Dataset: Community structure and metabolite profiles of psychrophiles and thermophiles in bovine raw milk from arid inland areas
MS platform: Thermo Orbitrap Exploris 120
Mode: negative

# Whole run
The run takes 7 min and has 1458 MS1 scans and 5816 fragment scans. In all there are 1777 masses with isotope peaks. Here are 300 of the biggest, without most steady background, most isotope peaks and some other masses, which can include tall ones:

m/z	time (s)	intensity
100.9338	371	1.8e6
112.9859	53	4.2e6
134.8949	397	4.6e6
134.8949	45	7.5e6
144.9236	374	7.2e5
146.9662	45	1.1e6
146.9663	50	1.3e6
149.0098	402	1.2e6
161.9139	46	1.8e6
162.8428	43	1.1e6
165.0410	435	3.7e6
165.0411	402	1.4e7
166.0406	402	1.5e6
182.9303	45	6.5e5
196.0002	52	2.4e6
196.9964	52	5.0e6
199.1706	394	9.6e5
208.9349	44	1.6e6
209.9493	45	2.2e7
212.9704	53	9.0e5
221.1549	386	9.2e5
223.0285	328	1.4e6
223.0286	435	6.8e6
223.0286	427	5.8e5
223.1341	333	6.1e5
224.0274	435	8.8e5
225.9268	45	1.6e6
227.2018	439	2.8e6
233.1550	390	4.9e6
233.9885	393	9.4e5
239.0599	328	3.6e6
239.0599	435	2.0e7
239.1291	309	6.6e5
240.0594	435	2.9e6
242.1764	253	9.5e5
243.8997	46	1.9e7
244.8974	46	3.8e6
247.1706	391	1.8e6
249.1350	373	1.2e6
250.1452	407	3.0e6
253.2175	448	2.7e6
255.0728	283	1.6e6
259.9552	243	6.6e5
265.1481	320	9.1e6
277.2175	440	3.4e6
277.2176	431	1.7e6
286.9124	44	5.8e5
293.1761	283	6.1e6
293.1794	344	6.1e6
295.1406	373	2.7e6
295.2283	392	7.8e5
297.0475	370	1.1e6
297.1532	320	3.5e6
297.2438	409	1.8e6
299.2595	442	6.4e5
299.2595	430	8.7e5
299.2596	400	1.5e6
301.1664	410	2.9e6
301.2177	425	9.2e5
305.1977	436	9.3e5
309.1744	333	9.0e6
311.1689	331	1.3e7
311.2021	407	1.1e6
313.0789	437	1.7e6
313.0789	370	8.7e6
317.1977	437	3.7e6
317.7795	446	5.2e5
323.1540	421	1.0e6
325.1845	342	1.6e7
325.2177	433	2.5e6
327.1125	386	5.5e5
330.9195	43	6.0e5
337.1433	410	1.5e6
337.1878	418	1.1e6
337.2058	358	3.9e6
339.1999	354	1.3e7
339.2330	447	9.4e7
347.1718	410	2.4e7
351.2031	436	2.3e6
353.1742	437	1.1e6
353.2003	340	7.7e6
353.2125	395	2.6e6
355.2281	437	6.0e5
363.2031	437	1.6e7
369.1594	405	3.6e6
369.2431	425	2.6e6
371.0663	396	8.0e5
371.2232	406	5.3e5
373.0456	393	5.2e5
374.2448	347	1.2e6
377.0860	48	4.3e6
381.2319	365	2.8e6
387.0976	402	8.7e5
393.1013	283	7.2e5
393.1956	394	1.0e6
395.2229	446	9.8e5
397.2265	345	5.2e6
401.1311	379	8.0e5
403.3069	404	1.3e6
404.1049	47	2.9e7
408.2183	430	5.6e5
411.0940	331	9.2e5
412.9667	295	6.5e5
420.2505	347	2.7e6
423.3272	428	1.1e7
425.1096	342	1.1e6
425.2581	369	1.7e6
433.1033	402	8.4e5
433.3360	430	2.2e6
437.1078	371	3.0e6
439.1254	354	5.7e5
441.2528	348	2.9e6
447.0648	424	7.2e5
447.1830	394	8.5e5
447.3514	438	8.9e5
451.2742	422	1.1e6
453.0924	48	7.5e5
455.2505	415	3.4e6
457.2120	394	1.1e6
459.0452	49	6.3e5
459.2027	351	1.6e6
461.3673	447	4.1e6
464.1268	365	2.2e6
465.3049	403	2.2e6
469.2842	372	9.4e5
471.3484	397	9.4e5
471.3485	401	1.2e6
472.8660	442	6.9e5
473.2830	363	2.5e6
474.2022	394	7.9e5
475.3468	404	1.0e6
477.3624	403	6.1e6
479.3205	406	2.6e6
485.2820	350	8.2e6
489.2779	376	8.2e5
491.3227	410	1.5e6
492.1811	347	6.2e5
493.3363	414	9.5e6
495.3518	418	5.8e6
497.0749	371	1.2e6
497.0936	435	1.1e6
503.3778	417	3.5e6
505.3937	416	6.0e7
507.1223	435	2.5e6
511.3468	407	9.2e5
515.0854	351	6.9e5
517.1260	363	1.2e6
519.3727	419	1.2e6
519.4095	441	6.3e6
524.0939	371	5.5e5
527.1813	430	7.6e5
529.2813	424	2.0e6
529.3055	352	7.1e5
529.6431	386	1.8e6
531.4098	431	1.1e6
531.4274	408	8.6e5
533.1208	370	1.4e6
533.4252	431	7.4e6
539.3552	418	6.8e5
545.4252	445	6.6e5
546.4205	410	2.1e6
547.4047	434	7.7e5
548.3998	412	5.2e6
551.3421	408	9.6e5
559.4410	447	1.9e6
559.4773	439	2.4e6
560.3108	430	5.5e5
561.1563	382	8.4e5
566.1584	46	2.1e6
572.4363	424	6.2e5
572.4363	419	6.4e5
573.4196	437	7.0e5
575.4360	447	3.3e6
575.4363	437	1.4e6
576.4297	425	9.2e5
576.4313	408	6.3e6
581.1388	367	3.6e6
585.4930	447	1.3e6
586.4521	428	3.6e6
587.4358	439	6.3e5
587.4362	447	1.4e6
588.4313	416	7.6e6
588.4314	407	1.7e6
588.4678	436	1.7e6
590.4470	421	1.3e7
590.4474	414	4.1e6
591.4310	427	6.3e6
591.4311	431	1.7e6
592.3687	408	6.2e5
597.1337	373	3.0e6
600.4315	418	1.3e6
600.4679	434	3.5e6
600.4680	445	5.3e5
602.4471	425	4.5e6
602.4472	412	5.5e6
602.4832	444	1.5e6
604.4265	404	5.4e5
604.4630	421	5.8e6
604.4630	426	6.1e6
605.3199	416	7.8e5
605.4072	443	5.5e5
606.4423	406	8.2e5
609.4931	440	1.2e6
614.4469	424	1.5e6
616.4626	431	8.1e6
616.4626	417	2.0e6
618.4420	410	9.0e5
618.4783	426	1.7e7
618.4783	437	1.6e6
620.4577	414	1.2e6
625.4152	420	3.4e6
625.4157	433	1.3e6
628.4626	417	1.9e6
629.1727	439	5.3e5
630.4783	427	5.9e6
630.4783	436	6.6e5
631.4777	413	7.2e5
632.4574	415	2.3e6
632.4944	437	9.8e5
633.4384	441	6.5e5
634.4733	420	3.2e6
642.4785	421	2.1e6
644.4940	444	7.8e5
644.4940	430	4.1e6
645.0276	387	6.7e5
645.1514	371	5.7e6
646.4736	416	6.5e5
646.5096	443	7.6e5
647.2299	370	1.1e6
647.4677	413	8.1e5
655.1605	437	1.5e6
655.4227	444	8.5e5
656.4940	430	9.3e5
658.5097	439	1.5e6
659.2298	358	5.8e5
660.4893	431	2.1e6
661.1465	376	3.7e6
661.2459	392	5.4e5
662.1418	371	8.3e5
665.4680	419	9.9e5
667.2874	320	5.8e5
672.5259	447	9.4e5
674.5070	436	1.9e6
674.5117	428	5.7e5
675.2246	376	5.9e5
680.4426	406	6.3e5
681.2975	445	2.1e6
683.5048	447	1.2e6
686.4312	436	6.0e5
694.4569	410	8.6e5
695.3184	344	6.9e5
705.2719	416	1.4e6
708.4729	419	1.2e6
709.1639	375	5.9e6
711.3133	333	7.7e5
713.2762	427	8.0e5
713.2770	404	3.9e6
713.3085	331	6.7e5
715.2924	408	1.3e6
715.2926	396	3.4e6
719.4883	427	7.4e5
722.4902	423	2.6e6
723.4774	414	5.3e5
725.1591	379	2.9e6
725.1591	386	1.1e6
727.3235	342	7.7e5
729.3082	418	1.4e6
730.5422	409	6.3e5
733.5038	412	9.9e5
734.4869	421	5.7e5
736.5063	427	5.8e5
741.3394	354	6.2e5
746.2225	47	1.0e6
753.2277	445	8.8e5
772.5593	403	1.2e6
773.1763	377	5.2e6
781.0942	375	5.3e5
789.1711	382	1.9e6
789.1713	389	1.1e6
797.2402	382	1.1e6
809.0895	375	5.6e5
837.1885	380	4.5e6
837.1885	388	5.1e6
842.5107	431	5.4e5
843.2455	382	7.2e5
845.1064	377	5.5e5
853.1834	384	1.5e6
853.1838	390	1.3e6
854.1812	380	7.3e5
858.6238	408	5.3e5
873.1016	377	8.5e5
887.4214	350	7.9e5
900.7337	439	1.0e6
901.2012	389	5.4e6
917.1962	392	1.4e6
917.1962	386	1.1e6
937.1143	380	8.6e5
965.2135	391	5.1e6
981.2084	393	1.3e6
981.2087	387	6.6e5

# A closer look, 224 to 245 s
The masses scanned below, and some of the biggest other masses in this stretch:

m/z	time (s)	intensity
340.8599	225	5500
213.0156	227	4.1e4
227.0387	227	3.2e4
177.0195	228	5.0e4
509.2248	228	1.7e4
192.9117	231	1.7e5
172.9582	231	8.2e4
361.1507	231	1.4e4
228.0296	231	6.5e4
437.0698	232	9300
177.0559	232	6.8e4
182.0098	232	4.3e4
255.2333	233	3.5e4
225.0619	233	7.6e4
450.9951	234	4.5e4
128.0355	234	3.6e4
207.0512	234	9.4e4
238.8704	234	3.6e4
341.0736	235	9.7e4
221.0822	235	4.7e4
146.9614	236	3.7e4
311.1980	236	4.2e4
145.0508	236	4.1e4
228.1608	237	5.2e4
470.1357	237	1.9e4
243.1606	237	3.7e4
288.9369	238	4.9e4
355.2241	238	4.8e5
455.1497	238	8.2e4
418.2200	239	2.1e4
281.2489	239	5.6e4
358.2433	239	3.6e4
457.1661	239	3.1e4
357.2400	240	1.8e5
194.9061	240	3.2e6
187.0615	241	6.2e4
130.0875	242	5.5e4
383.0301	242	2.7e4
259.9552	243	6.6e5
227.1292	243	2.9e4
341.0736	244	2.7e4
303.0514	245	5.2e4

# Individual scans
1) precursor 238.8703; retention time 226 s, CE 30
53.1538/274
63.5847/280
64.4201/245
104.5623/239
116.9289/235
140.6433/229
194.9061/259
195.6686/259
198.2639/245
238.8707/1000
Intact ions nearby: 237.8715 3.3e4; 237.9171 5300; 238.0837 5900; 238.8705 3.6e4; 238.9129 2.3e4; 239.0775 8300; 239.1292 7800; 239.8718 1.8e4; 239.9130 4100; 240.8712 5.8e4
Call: Reads as inorganic or metal-containing ion. A better scan would help confirm this. The spectrum may be mixed.

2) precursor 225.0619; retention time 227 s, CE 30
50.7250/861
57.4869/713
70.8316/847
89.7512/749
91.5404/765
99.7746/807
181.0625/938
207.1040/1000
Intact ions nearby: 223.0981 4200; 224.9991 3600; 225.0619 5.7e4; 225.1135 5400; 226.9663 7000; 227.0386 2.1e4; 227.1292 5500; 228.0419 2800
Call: Composition C7H13O8-; not identified further. A better scan would help confirm this. Much of the strong signal is not assigned to this ion.

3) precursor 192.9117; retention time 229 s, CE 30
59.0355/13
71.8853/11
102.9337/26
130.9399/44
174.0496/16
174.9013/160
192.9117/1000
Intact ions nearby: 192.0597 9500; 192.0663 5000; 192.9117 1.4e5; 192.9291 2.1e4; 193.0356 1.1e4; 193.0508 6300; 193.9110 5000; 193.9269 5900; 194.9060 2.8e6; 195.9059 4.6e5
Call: Reads as inorganic or metal-containing ion.

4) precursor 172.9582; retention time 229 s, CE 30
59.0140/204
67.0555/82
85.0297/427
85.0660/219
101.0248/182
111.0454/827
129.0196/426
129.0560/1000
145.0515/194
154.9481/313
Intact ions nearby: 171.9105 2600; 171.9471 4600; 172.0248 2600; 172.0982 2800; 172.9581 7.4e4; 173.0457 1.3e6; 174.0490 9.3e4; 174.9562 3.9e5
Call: Neutral losses: H2O to 154.9481. Formula: undetermined. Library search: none. The spectrum may be mixed.

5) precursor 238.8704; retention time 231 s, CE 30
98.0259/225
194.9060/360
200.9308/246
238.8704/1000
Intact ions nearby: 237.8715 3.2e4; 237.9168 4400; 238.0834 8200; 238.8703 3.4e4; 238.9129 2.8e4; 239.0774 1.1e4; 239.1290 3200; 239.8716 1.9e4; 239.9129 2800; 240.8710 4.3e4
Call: Reads as inorganic or metal-containing ion. A better scan would help confirm this. The spectrum may be mixed.

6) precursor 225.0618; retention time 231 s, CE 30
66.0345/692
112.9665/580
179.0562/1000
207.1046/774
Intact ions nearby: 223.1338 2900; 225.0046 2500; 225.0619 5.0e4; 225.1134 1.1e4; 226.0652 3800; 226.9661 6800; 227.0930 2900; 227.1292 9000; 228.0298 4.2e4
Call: Composition C7H13O8-; not identified further.

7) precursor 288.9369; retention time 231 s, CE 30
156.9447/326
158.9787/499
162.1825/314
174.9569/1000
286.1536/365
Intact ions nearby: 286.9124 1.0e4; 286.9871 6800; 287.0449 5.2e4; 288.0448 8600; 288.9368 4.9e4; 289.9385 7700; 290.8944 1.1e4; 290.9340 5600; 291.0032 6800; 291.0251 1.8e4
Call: Reads as inorganic or metal-containing ion.

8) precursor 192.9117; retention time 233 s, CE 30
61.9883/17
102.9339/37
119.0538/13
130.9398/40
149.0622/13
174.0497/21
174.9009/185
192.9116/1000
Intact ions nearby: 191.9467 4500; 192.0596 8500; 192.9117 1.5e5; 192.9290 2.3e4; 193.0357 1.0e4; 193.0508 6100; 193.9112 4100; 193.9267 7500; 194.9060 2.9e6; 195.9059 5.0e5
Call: Reads as inorganic or metal-containing ion.

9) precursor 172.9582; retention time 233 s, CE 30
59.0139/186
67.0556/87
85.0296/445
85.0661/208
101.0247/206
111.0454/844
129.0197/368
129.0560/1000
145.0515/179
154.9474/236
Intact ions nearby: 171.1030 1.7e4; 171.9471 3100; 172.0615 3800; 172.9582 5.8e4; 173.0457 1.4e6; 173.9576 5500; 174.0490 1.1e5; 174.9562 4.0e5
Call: Formula: undetermined. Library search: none. The spectrum may be mixed.

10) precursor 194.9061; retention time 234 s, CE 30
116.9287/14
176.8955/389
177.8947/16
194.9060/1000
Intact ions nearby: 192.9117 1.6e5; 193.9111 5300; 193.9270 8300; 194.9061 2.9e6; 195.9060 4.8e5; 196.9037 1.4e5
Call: Reads as inorganic or metal-containing ion.

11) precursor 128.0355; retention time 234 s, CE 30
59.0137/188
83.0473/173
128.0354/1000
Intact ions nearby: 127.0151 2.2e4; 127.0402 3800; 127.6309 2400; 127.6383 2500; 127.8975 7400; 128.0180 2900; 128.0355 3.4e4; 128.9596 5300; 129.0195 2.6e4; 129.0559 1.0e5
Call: Composition C5H6NO3-; not identified further. A better scan would help confirm this.
Peak assignments: 128.0354 precursor | 59.0137 C2H3O2- (C3H3NO lost)
Chance of each structure for C5H7NO3 [M-H]-: Pyroglutamic acid, O=C1CCC(C(=O)O)N1: 30% | dimethadione, CC1(C)OC(=O)N=C1O: 11% | 3-methyl-4-oxoazetidine-2-carboxylic acid, CC1C(=O)NC1C(=O)O: 4% | none of these: 55%

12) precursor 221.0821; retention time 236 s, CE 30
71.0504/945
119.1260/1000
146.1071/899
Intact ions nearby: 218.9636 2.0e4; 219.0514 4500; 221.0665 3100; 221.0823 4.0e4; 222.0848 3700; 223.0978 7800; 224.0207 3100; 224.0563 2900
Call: Tentative composition C12H13O4-.

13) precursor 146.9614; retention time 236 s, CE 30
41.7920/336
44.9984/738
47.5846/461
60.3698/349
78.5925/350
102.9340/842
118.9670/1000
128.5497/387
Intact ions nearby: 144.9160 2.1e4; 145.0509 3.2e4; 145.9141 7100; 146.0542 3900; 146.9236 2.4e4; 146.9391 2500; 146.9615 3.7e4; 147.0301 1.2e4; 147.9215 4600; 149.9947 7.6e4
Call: Reads as inorganic or metal-containing ion. A better scan would help confirm this. The spectrum may be mixed.

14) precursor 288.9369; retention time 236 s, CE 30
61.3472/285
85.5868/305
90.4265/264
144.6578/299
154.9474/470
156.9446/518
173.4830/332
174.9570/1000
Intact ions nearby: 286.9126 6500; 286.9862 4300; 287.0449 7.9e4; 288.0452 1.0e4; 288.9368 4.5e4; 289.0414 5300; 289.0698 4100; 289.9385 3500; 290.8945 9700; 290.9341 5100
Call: Reads as inorganic or metal-containing ion. A better scan would help confirm this.

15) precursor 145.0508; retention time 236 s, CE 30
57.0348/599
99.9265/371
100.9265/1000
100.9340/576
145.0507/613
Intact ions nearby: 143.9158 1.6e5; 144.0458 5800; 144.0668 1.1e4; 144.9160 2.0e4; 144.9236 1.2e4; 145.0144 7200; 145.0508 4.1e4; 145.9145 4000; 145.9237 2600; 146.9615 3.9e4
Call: Composition C6H9O4-; not identified further. Much of the strong signal is not assigned to this ion.

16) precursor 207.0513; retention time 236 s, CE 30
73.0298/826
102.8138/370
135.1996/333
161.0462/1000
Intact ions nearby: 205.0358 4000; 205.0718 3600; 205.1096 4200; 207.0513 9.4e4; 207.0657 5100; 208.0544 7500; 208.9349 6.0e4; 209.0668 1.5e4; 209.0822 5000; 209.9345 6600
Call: Composition C7H11O7-; not identified further.
Peak assignments: 161.0462 C6H9O5- (CH2O2 lost) | 73.0298 C3H5O2- (C4H6O5 lost)

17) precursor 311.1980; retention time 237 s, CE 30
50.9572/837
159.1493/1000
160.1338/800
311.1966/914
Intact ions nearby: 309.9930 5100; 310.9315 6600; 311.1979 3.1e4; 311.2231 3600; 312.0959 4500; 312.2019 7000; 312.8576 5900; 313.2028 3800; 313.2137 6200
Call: Tentative composition C16H27N2O4-. A better scan would help confirm this.

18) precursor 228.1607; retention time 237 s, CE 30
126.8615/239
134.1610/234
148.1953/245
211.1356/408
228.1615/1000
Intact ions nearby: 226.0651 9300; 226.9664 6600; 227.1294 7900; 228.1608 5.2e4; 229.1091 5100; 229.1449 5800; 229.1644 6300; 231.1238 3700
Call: Composition C12H22NO3-; not identified further. A better scan would help confirm this.

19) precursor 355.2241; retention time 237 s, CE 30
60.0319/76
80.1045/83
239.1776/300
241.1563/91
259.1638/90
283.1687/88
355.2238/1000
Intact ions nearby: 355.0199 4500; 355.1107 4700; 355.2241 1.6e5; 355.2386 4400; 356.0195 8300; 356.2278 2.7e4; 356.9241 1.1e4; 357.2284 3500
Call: Ion C18H31N2O5-, likely [M-H]- of C18H32N2O5; structure open. A better scan would help confirm this.
Peak assignments: 355.2238 precursor | 241.1563 C12H21N2O3- (C6H10O2 lost) | 239.1776 C13H23N2O2- (C5H8O3 lost)

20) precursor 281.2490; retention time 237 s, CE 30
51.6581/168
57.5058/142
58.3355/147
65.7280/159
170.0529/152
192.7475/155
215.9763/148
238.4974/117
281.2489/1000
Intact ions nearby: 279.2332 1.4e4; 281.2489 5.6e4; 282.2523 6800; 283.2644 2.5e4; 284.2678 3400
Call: Composition C18H33O2-; not identified further. A better scan would help confirm this. Much of the strong signal is not assigned to this ion.

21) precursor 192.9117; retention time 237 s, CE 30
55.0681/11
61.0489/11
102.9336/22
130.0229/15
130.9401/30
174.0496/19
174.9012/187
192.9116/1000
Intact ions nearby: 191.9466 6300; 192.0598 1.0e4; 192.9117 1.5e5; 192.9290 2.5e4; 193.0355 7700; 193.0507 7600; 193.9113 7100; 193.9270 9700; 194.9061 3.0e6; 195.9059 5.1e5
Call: Reads as inorganic or metal-containing ion.

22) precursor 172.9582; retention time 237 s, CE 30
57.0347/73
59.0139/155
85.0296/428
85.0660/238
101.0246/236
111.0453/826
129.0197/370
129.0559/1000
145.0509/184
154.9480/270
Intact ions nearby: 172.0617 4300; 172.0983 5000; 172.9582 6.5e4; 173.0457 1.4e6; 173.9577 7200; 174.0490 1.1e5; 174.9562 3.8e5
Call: Formula: undetermined. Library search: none. The spectrum may be mixed.

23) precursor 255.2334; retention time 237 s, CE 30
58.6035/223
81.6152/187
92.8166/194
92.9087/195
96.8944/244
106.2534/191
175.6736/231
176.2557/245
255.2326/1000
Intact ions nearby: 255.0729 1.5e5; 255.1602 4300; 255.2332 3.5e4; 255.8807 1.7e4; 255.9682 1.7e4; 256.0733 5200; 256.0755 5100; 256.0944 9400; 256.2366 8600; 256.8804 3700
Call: Tentative composition C16H31O2-. A better scan would help confirm this. Much of the strong signal is not assigned to this ion. The spectrum may be mixed.

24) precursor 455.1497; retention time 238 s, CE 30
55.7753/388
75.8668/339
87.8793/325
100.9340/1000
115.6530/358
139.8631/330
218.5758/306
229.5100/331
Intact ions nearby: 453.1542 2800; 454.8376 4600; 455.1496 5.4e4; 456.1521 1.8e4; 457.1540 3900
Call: Tentative composition C23H24ClN4O4-. Much of the strong signal is not assigned to this ion.

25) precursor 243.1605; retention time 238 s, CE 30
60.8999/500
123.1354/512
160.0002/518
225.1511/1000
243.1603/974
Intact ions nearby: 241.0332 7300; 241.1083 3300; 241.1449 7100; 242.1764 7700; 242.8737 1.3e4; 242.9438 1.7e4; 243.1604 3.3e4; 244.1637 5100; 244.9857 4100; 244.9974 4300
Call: [M-H]- of C13H24O4; a weak lead is Brassylic acid, O=C(O)CCCCCCCCCCCC(=O)O or something close to it.

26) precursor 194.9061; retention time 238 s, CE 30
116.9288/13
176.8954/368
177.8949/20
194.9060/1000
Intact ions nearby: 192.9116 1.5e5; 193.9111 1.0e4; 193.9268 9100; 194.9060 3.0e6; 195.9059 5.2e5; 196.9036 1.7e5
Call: Reads as inorganic or metal-containing ion.

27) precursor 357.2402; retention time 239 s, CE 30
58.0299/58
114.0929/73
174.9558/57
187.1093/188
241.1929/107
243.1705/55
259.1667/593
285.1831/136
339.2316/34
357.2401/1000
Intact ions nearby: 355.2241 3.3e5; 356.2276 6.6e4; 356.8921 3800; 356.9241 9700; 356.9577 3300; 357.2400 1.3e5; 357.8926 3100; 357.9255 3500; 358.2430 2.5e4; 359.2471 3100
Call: Ion C18H33N2O5-, likely [M-H]- of C18H34N2O5; structure open.
Peak assignments: 357.2401 precursor | 285.1831 C14H25N2O4- (C4H8O lost) | 259.1667 C12H23N2O4- (C6H10O lost) | 241.1929 C13H25N2O2- (C5H8O3 lost) | 187.1093 C8H15N2O3- (C10H18O2 lost) | 114.0929 C6H12NO- | 58.0299 C2H4NO-

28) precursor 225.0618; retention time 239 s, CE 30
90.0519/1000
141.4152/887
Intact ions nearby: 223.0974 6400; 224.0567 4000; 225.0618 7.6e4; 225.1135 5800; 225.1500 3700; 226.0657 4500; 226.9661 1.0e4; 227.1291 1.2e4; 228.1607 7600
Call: Composition C7H13O8-; not identified further. A better scan would help confirm this.

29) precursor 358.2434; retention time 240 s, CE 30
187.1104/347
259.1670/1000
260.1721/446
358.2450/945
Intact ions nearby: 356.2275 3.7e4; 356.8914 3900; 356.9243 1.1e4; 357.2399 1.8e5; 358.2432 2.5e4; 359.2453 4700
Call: Ion C18H33N2O5-, likely [M-H]- of C18H34N2O5; structure open. The selected precursor is its M+1 isotope peak.

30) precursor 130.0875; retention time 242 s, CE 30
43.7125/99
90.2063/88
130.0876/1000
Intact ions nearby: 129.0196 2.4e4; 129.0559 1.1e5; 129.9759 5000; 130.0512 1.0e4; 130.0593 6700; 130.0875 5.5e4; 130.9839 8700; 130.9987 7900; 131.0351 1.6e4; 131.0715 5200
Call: Composition C6H12NO2-; not identified further. A better scan would help confirm this.

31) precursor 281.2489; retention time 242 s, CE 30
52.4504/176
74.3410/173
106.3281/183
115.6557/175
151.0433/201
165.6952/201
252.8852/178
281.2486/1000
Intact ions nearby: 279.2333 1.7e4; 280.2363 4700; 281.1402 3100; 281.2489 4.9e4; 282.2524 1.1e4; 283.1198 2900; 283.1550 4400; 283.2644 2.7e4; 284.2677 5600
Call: Tentative composition C18H33O2-. A better scan would help confirm this. Much of the strong signal is not assigned to this ion.

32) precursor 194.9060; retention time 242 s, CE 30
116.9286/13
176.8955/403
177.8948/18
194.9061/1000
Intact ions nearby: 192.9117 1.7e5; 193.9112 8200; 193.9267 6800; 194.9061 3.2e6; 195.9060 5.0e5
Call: Reads as inorganic or metal-containing ion.

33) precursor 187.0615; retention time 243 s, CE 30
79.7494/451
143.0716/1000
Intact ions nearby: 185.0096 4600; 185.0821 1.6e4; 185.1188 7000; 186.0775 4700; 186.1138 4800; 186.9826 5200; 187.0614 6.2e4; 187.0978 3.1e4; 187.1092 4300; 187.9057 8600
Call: Composition C8H11O5-; not identified further. A better scan would help confirm this.
Peak assignments: 143.0716 C7H11O3- (CO2 lost)
Chance of each structure for C8H12O5 [M-H]-: 2-hydroxy-4-oxo-2-(2-oxopropyl)pentanoic acid, CC(=O)CC(O)(CC(C)=O)C(=O)O: 22% | 3-carboxyoxypropyl 2-methylprop-2-enoate, C=C(C)C(=O)OCCCOC(=O)O: 7% | 5-hydroxycyclohexane-1,3-dicarboxylic acid, O=C(O)C1CC(O)CC(C(=O)O)C1: 4% | none of these: 67%

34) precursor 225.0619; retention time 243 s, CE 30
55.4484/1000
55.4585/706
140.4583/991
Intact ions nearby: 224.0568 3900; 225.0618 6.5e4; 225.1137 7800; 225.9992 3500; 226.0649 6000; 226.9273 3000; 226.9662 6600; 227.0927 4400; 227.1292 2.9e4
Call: Composition C7H13O8-; not identified further. A better scan would help confirm this. Much of the strong signal is not assigned to this ion.

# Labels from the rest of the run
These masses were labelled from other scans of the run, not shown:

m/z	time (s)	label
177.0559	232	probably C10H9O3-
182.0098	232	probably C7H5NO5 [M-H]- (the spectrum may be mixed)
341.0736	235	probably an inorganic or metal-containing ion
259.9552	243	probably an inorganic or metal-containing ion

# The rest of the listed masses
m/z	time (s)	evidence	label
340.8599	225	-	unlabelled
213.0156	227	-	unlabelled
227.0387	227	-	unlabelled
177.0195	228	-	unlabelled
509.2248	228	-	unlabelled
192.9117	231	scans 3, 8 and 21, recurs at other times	probably an inorganic or metal-containing ion (perhaps background, or a peak's tail)
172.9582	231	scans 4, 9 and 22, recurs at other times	unlabelled (perhaps background, or a peak's tail)
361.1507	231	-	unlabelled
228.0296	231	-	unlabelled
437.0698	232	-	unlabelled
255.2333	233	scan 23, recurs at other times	tentatively C16H31O2- (the spectrum may be mixed) (perhaps background, or a peak's tail)
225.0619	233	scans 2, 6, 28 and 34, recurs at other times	probably C7H13O8- (the spectrum may be mixed) (perhaps background, or a peak's tail)
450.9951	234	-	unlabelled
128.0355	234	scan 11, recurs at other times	probably C5H6NO3- (perhaps background, or a peak's tail)
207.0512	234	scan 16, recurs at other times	C7H11O7- (perhaps background, or a peak's tail)
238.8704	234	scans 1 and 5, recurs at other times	probably an inorganic or metal-containing ion (perhaps background, or a peak's tail)
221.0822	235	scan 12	tentatively C12H13O4-
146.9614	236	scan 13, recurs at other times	probably an inorganic or metal-containing ion (perhaps background, or a peak's tail)
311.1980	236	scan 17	tentatively C16H27N2O4-
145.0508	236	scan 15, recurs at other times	probably C6H9O4- (the spectrum may be mixed) (perhaps background, or a peak's tail)
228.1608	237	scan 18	probably C12H22NO3-
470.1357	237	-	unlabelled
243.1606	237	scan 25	tentatively Brassylic acid or an isomer, C13H24O4 [M-H]-, usually a lab contaminant
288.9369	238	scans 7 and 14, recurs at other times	probably an inorganic or metal-containing ion (perhaps background, or a peak's tail)
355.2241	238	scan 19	probably C18H32N2O5 [M-H]-
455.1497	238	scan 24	tentatively C23H24ClN4O4- (the spectrum may be mixed)
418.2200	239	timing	probably [M+NO3]- of the molecule that gives 355.2241 (C18H32N2O5)
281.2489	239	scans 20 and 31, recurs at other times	probably C18H33O2- (the spectrum may be mixed) (perhaps background, or a peak's tail)
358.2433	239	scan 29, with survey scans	probably an isotope peak of 357.2400
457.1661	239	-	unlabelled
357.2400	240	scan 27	probably C18H34N2O5 [M-H]-
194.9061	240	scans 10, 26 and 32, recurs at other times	probably an inorganic or metal-containing ion (perhaps background, or a peak's tail)
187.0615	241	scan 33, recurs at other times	probably C8H11O5- (perhaps background, or a peak's tail)
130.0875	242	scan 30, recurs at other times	probably C6H12NO2- (perhaps background, or a peak's tail)
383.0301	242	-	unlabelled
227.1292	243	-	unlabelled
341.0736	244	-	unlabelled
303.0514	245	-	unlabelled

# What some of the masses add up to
- At 238 s, 2 masses probably come from one molecule, C18H32N2O5: 355.2241 [M-H]- and 418.2200 [M+NO3]-.